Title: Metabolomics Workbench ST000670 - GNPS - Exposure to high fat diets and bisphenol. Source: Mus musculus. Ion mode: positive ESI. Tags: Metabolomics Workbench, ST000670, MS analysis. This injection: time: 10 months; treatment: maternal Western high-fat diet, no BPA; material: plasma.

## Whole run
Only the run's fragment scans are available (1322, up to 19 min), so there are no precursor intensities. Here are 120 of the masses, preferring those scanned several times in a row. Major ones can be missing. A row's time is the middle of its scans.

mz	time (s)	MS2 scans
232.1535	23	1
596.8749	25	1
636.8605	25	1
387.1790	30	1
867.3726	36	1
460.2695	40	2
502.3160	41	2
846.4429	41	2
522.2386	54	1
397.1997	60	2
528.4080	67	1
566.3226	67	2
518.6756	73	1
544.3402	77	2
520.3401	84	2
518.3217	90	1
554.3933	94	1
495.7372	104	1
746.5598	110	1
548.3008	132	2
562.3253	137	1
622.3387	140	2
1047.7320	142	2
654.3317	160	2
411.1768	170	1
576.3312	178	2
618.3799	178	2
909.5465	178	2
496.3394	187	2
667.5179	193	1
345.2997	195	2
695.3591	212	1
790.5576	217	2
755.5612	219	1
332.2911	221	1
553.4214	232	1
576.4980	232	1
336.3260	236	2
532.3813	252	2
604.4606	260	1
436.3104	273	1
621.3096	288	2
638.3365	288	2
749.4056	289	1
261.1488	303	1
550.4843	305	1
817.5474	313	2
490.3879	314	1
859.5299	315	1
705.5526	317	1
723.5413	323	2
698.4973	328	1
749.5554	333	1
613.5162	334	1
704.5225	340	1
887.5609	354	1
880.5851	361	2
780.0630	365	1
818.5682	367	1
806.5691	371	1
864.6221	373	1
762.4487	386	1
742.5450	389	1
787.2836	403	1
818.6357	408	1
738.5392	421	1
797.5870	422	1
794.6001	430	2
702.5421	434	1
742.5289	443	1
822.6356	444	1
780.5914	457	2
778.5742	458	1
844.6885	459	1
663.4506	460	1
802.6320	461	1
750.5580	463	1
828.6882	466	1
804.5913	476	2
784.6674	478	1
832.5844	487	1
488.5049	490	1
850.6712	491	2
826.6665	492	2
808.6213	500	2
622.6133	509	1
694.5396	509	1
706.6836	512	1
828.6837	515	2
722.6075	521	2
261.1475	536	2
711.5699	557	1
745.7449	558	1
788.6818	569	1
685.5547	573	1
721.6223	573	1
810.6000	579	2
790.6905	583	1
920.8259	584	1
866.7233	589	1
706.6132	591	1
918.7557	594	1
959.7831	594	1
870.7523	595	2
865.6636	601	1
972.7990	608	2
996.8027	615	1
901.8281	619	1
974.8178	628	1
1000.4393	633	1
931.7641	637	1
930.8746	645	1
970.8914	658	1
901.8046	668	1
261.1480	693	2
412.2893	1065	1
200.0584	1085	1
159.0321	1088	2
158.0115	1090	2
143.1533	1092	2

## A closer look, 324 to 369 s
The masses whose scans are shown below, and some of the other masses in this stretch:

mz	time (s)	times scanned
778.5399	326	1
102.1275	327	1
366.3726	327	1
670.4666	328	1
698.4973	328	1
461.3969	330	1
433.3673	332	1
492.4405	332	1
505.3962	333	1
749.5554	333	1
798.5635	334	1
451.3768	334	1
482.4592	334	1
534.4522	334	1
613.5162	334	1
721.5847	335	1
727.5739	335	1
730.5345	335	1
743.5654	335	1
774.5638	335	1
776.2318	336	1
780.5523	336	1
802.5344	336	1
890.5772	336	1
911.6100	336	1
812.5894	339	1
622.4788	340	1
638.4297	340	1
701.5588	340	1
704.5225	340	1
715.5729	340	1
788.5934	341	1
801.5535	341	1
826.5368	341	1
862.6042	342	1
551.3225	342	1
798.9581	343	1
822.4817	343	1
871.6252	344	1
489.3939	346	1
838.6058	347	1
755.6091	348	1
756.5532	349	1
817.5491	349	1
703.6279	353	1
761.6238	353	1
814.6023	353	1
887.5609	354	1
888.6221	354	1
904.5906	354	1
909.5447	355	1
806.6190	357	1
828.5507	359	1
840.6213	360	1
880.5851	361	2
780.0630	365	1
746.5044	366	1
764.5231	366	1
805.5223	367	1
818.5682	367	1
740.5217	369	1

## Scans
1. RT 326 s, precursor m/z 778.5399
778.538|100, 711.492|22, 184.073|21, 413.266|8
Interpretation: Ion C44H77NO8P+, likely [M+H]+ of C44H76NO8P; structure open.
Assigned peaks:
- m/z 778.538 C44H77NO8P+ precursor
- m/z 711.492 C40H72O8P+
- m/z 184.073 C5H15NO4P+

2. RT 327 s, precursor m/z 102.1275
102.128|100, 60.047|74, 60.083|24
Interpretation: Tentative composition C6H16N+.

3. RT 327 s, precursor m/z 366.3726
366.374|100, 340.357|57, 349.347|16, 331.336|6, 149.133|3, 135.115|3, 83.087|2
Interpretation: Tentatively the lipid FA 24:1 amide (C24H47NO, [M+H]+).
Assigned peaks:
- m/z 366.374 C24H48NO+ precursor
- m/z 349.347 C24H45O+
- m/z 340.357 C22H46NO+
- m/z 331.336 C24H43+
- m/z 149.133 C11H17+

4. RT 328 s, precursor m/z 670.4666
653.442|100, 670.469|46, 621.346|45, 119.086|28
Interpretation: Ion C40H64NO7+, likely [M+NH4]+ of C40H60O7; structure open. A better scan would help confirm this.
Assigned peaks:
- m/z 670.469 C40H64NO7+ precursor
- m/z 653.442 C40H61O7+
- m/z 119.086 C9H11+

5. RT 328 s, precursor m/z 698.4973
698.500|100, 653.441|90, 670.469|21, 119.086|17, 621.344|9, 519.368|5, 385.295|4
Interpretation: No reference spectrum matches. Candidate ion formulas, none certain: C42H68NO7+ 0.37. Precursor loses C2H7N to 653.441. By mass alone: 119.086 C9H11+.

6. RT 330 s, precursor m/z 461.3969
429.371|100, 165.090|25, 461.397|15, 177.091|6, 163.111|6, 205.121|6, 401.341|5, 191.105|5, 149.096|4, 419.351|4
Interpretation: Ion C30H53O3+, likely [M+H]+ of C30H52O3; structure open. Likely class: Prenol lipids.
Ranked candidates for C30H52O3 [M+H]+:
- COC1Cc2c(C)c(O)c(C)c(C)c2OC1(C)CCCC(C)CCCC(C)CCCC(C)C 25%
- COCc1c(C)c(C)c(O)c2c1OC(C)(CCCC(C)CCCC(C)CCCC(C)C)CC2 9%
- COC12OC(C)(CCCC(C)CCCC(C)CCCC(C)C)CCC1=C(C)C(=O)C(C)=C2C 6%
- something else 60%
Assigned peaks:
- m/z 461.397 C30H53O3+ precursor
- m/z 429.371 C29H49O2+
- m/z 419.351 C27H47O3+
- m/z 401.341 C27H45O2+
- m/z 205.121 C13H17O2+
- m/z 191.105 C12H15O2+
- m/z 177.091 C11H13O2+
- m/z 165.090 C10H13O2+
- m/z 163.111 C11H15O+
- m/z 149.096 C10H13O+

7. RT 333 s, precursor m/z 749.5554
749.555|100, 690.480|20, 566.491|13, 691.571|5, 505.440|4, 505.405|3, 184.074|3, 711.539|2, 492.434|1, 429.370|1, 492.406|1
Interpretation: Ion C41H79N2NaO6P+, likely [M+Na]+ of C41H79N2O6P; structure open. Likely class: Sphingolipids.
Assigned peaks:
- m/z 749.555 C41H79N2NaO6P+ precursor
- m/z 690.480 C38H70NNaO6P+

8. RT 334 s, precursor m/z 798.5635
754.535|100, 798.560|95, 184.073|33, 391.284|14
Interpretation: Tentatively the lipid PC 36:4;O (C44H80NO9P, [M+H]+).
Assigned peaks:
- m/z 798.560 C44H81NO9P+ precursor
- m/z 754.535 C42H77NO8P+
- m/z 391.284 C24H39O4+
- m/z 184.073 C5H15NO4P+

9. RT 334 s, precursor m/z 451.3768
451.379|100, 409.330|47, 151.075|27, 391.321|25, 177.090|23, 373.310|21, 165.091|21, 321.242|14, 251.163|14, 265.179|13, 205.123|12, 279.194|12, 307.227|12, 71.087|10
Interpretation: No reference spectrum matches. Candidate ion formulas, none certain: C28H51O4+ 0.72. If C28H51O4+: fragment formulas: 409.330 C25H45O4+, 391.321 C25H43O3+, 373.310 C25H41O2+, 321.242 C20H33O3+, 307.227 C19H31O3+, 279.194 C17H27O3+, 265.179 C16H25O3+, 251.163 C15H23O3+, 205.123 C13H17O2+, 177.090 C11H13O2+, 165.091 C10H13O2+, 151.075 C9H11O2+. Precursor loses C3H6 to 409.330.

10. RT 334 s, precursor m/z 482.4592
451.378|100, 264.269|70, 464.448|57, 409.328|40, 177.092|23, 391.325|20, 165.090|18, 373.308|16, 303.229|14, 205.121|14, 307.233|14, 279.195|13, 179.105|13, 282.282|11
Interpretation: Tentative composition C30H60NO3+. Some main peaks are unassigned, so the spectrum may be mixed.

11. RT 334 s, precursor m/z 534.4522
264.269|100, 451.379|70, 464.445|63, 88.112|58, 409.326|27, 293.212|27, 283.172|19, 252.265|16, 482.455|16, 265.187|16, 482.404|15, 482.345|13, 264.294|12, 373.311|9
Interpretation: Tentative composition C33H60NO4+.
Assigned peaks:
- m/z 464.445 C30H58NO2+
- m/z 451.379 C28H51O4+
- m/z 373.311 C25H41O2+
- m/z 293.212 C18H29O3+
- m/z 264.269 C18H34N+
- m/z 88.112 C5H14N+

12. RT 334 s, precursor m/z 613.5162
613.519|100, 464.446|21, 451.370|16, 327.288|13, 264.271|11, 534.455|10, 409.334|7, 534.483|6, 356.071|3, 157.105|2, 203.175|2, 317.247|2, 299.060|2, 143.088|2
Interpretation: Tentative composition C40H69O4+. A better scan would help confirm this.

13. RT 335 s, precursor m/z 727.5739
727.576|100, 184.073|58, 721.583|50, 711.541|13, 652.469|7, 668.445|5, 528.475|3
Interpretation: Appears at about the same time as scan 7, and together they fit one molecule, C41H79N2O6P, as [M+Na]+ there and [M+H]+ here. SM 36:3;O2, C41H79N2O6P, [M+H]+; sphingomyelin by its class-specific fragments. Only the total of carbons and double bonds is known.
Assigned peaks:
- m/z 727.576 C41H80N2O6P+ precursor
- m/z 711.541 C40H76N2O6P+
- m/z 528.475 C35H62NO2+
- m/z 184.073 C5H15NO4P+

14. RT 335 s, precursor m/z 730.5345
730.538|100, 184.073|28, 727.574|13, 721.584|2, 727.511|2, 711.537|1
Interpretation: phosphatidylcholine; PC 32:2; C40H76NO8P; [M+H]+. Only the total of carbons and double bonds is known.
Assigned peaks:
- m/z 730.538 C40H77NO8P+ precursor
- m/z 184.073 C5H15NO4P+

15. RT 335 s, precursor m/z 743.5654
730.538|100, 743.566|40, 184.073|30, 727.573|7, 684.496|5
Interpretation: Tentative composition C39H81N2NaO7P+. Another ion of the same compound would help confirm this. Some main peaks are unassigned, so the spectrum may be mixed.

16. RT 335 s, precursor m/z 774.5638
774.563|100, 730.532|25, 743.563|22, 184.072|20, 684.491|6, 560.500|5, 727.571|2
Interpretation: Tentative composition C42H81NO9P+.
Assigned peaks:
- m/z 774.563 C42H81NO9P+ precursor
- m/z 730.532 C40H77NO8P+
- m/z 684.491 C38H71NO7P+
- m/z 184.072 C5H15NO4P+

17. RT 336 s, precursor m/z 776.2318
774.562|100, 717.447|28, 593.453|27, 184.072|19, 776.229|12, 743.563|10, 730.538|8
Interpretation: Likely siloxane background ion. A better scan would help confirm this.

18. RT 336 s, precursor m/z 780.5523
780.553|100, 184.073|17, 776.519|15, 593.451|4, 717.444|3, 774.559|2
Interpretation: Level 3: PC 36:5 | C44H78NO8P | [M+H]+. Only the total of carbons and double bonds is known.
Assigned peaks:
- m/z 780.553 C44H79NO8P+ precursor
- m/z 593.451 C32H66O7P+
- m/z 184.073 C5H15NO4P+

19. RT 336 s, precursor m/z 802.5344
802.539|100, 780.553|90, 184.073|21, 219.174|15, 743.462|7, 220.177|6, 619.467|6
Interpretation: Elutes with scan 18, and together they fit one molecule, C44H78NO8P, as [M+H]+ there and [M+Na]+ here. The ion is then C44H78NNaO8P+.

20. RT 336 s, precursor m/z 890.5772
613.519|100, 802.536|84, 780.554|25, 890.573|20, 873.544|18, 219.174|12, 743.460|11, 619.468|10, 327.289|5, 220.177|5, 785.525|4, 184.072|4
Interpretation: Tentative composition C46H85NO13P+. Another ion of the same compound would help confirm this.
Assigned peaks:
- m/z 890.573 C46H85NO13P+ precursor
- m/z 873.544 C46H82O13P+
- m/z 780.554 C44H79NO8P+
- m/z 619.468 C34H68O7P+
- m/z 613.519 C40H69O4+
- m/z 327.289 C20H39O3+
- m/z 219.174 C15H23O+
- m/z 184.072 C5H15NO4P+

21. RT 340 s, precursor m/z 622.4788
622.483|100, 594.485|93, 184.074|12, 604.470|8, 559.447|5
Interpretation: Likely the lipid PC O-25:0 (C33H68NO7P, [M+H]+).
Assigned peaks:
- m/z 622.483 C33H69NO7P+ precursor
- m/z 604.470 C33H67NO6P+
- m/z 594.485 C32H69NO6P+
- m/z 559.447 C32H64O5P+
- m/z 184.074 C5H15NO4P+

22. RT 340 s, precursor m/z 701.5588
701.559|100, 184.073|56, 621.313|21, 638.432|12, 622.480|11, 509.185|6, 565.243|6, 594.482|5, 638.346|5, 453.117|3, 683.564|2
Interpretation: sphingomyelin; SM 34:2;O2; C39H77N2O6P; [M+H]+.
Assigned peaks:
- m/z 701.559 C39H78N2O6P+ precursor
- m/z 622.480 C36H67N2O4P+•
- m/z 594.482 C32H69NO6P+
- m/z 184.073 C5H15NO4P+

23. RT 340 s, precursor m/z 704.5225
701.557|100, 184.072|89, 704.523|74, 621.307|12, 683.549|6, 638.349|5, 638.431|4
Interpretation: Level 3: PC 30:1 | C38H74NO8P | [M+H]+.
Assigned peaks:
- m/z 704.523 C38H75NO8P+ precursor
- m/z 184.072 C5H15NO4P+

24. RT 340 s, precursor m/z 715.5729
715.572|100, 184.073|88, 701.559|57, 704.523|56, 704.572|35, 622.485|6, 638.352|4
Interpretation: SM 35:2;O2, C40H79N2O6P, [M+H]+; sphingomyelin by its class-specific fragments. Sum composition; the individual chains are not resolved.
Assigned peaks:
- m/z 715.572 C40H80N2O6P+ precursor
- m/z 701.559 C39H78N2O6P+
- m/z 184.073 C5H15NO4P+

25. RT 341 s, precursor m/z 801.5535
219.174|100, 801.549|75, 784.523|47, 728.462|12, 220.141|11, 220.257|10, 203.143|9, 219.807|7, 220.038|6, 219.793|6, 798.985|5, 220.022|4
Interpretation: Tentatively Irganox 3114, CC(C)(C)c1cc(Cn2c(=O)n(Cc3cc(C(C)(C)C)c(O)c(C(C)(C)C)c3)c(=O)n(Cc3cc(C(C)(C)C)c(O)c(C(C)(C)C)c3)c2=O)cc(C(C)(C)C)c1O (C48H69N3O6, [M+NH4]+). Likely class: Benzene and substituted derivatives.
Ranked candidates for C48H69N3O6 [M+NH4]+:
- Irganox 3114, CC(C)(C)c1cc(Cn2c(=O)n(Cc3cc(C(C)(C)C)c(O)c(C(C)(C)C)c3)c(=O)n(Cc3cc(C(C)(C)C)c(O)c(C(C)(C)C)c3)c2=O)cc(C(C)(C)C)c1O 66%
- something else 34%
Assigned peaks:
- m/z 801.549 C48H73N4O6+ precursor
- m/z 784.523 C48H70N3O6+
- m/z 728.462 C44H62N3O6+
- m/z 219.174 C15H23O+
- m/z 203.143 C14H19O+

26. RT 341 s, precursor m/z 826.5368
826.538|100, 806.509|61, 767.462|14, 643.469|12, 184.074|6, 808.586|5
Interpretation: Composition C46H78NNaO8P+; not identified further.

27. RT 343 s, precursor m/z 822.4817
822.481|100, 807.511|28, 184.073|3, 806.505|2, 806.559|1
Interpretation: Elutes with scan 25, and together they fit one molecule, C48H69N3O6, as [M+NH4]+ there and [M+K]+ here. That would make the ion C48H69KN3O6+.

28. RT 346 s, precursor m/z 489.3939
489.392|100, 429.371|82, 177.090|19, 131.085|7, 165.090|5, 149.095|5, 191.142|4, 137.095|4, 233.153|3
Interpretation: Composition C31H53O4+; not identified further.
Assigned peaks:
- m/z 489.392 C31H53O4+ precursor
- m/z 429.371 C29H49O2+
- m/z 233.153 C15H21O2+
- m/z 191.142 C13H19O+
- m/z 177.090 C11H13O2+
- m/z 165.090 C10H13O2+
- m/z 149.095 C10H13O+
- m/z 137.095 C9H13O+
- m/z 131.085 C10H11+

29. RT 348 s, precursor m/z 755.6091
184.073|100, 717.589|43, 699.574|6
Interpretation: Fragments are those of a sphingomyelin. Mass fits SM 38:3;O2, C43H83N2O6P, as [M+H]+.
Assigned peaks:
- m/z 717.589 C40H82N2O6P+
- m/z 699.574 C40H80N2O5P+
- m/z 184.073 C5H15NO4P+

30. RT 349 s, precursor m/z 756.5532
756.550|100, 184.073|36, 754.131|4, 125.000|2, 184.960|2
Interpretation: Lipid: PC 34:3 (C42H78NO8P, [M+H]+). Only the total of carbons and double bonds is known.
Assigned peaks:
- m/z 756.550 C42H79NO8P+ precursor
- m/z 184.073 C5H15NO4P+
- m/z 125.000 C2H6O4P+

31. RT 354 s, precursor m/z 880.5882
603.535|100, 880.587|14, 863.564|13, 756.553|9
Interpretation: [M+NH4]+ of PI 36:2, C45H83O13P (rule-based lipid annotation).
Assigned peaks:
- m/z 880.587 C45H87NO13P+ precursor
- m/z 863.564 C45H84O13P+
- m/z 756.553 C42H79NO8P+
- m/z 603.535 C39H71O4+

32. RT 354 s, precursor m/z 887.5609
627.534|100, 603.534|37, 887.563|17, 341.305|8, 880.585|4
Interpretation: Tentatively the lipid PI 38:4 (C47H83O13P, [M+H]+).
Assigned peaks:
- m/z 887.563 C47H84O13P+ precursor
- m/z 627.534 C41H71O4+
- m/z 603.534 C39H71O4+
- m/z 341.305 C21H41O3+

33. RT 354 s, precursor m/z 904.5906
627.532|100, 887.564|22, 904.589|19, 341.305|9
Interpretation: Comes out with scan 32, and the two masses fit one molecule, C47H83O13P, as [M+H]+ there and [M+NH4]+ here. phosphatidylinositol; PI 38:4; C47H83O13P; [M+NH4]+.
Assigned peaks:
- m/z 904.589 C47H87NO13P+ precursor
- m/z 887.564 C47H84O13P+
- m/z 627.532 C41H71O4+
- m/z 341.305 C21H41O3+

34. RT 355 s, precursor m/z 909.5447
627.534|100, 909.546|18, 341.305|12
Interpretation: Appears at about the same time as scan 33, and together they fit one molecule, C47H83O13P, as [M+NH4]+ there and [M+Na]+ here. Likely the lipid PI 38:4 (C47H83O13P, [M+Na]+). Another ion of the same compound would help confirm this.
Assigned peaks:
- m/z 909.546 C47H83NaO13P+ precursor
- m/z 341.305 C21H41O3+

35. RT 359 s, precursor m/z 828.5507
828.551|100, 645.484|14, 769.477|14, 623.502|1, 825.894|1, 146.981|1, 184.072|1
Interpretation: Ion C46H80NNaO8P+, likely [M+Na]+ of C46H80NO8P; structure open. Likely class: Glycerophospholipids.
Assigned peaks:
- m/z 828.551 C46H80NNaO8P+ precursor
- m/z 769.477 C43H71NaO8P+
- m/z 146.981 C2H5NaO4P+

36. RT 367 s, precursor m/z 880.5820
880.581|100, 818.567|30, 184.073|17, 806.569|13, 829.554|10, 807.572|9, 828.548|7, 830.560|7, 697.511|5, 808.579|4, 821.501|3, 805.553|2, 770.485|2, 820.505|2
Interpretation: Lipid: PC 44:11 (C52H82NO8P, [M+H]+).
Assigned peaks:
- m/z 880.581 C52H83NO8P+ precursor
- m/z 828.548 C48H79NO8P+
- m/z 805.553 C50H78O6P+
- m/z 184.073 C5H15NO4P+

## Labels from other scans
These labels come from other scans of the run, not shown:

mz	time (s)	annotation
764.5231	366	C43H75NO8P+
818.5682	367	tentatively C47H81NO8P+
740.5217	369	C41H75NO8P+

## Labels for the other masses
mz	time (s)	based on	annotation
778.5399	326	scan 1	probably C44H76NO8P [M+H]+
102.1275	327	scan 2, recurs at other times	tentatively C6H16N+ (perhaps background, or a peak's tail)
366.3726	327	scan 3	tentatively FA 24:1 amide, C24H47NO [M+H]+, usually a lab contaminant
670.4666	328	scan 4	probably C40H60O7 [M+NH4]+
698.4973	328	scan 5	not assigned
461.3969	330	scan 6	probably C30H52O3 [M+H]+
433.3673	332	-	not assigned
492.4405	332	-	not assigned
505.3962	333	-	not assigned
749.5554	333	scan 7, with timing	probably [M+Na]+ of the molecule that gives 727.5739 (SM 36:3;O2)
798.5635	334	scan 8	tentatively PC 36:4;O, C44H80NO9P [M+H]+
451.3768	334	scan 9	not assigned
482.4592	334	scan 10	tentatively C30H60NO3+ (the spectrum may be mixed)
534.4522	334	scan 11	tentatively C33H60NO4+
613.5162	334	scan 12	tentatively C40H69O4+
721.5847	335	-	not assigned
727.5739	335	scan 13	SM 36:3;O2, C41H79N2O6P [M+H]+
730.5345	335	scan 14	PC 32:2, C40H76NO8P [M+H]+
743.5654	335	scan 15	tentatively C39H81N2NaO7P+ (the spectrum may be mixed)
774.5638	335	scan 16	tentatively C42H81NO9P+
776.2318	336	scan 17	probably a siloxane background ion
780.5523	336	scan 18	PC 36:5, C44H78NO8P [M+H]+
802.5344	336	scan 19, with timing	probably [M+Na]+ of the molecule that gives 780.5523 (PC 36:5)
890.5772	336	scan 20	tentatively C46H85NO13P+
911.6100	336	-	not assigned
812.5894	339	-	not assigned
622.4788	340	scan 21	likely PC O-25:0, C33H68NO7P [M+H]+
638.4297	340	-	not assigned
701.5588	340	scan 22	SM 34:2;O2, C39H77N2O6P [M+H]+
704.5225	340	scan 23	PC 30:1, C38H74NO8P [M+H]+
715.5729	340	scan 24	SM 35:2;O2, C40H79N2O6P [M+H]+
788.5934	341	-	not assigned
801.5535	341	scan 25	tentatively Irganox 3114, C48H69N3O6 [M+NH4]+, usually a lab contaminant
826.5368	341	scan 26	probably C46H78NNaO8P+
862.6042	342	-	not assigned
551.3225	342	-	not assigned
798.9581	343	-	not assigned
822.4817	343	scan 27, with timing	probably [M+K]+ of the molecule that gives 801.5535 (tentatively Irganox 3114), usually a lab contaminant
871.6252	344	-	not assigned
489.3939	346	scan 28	C31H53O4+
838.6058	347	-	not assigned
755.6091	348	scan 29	SM 38:3;O2, C43H83N2O6P [M+H]+
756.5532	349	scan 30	PC 34:3, C42H78NO8P [M+H]+
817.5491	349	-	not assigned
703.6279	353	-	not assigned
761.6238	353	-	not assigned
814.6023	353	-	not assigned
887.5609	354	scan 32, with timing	probably [M+H]+ of the molecule that gives 904.5906 (PI 38:4)
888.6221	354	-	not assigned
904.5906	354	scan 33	PI 38:4, C47H83O13P [M+NH4]+
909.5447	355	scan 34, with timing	probably [M+Na]+ of the molecule that gives 904.5906 (PI 38:4)
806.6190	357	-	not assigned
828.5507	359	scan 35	probably C46H80NO8P [M+Na]+
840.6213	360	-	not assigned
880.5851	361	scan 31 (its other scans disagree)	PI 36:2, C45H83O13P [M+NH4]+
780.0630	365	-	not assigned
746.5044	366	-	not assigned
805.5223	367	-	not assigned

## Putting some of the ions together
- At 335 s, 2 masses probably come from one molecule, SM 36:3;O2 (C41H79N2O6P): 727.5739 [M+H]+ and 749.5554 [M+Na]+.
- At 336 s, 2 masses probably come from one molecule, PC 36:5 (C44H78NO8P): 780.5523 [M+H]+ and 802.5344 [M+Na]+.
- At 341 s, 2 masses probably come from one molecule, tentatively Irganox 3114 (C48H69N3O6), usually a lab contaminant: 801.5535 [M+NH4]+ and 822.4817 [M+K]+.
- At 354 s, 3 masses probably come from one molecule, PI 38:4 (C47H83O13P): 904.5906 [M+NH4]+, 887.5609 [M+H]+ and 909.5447 [M+Na]+.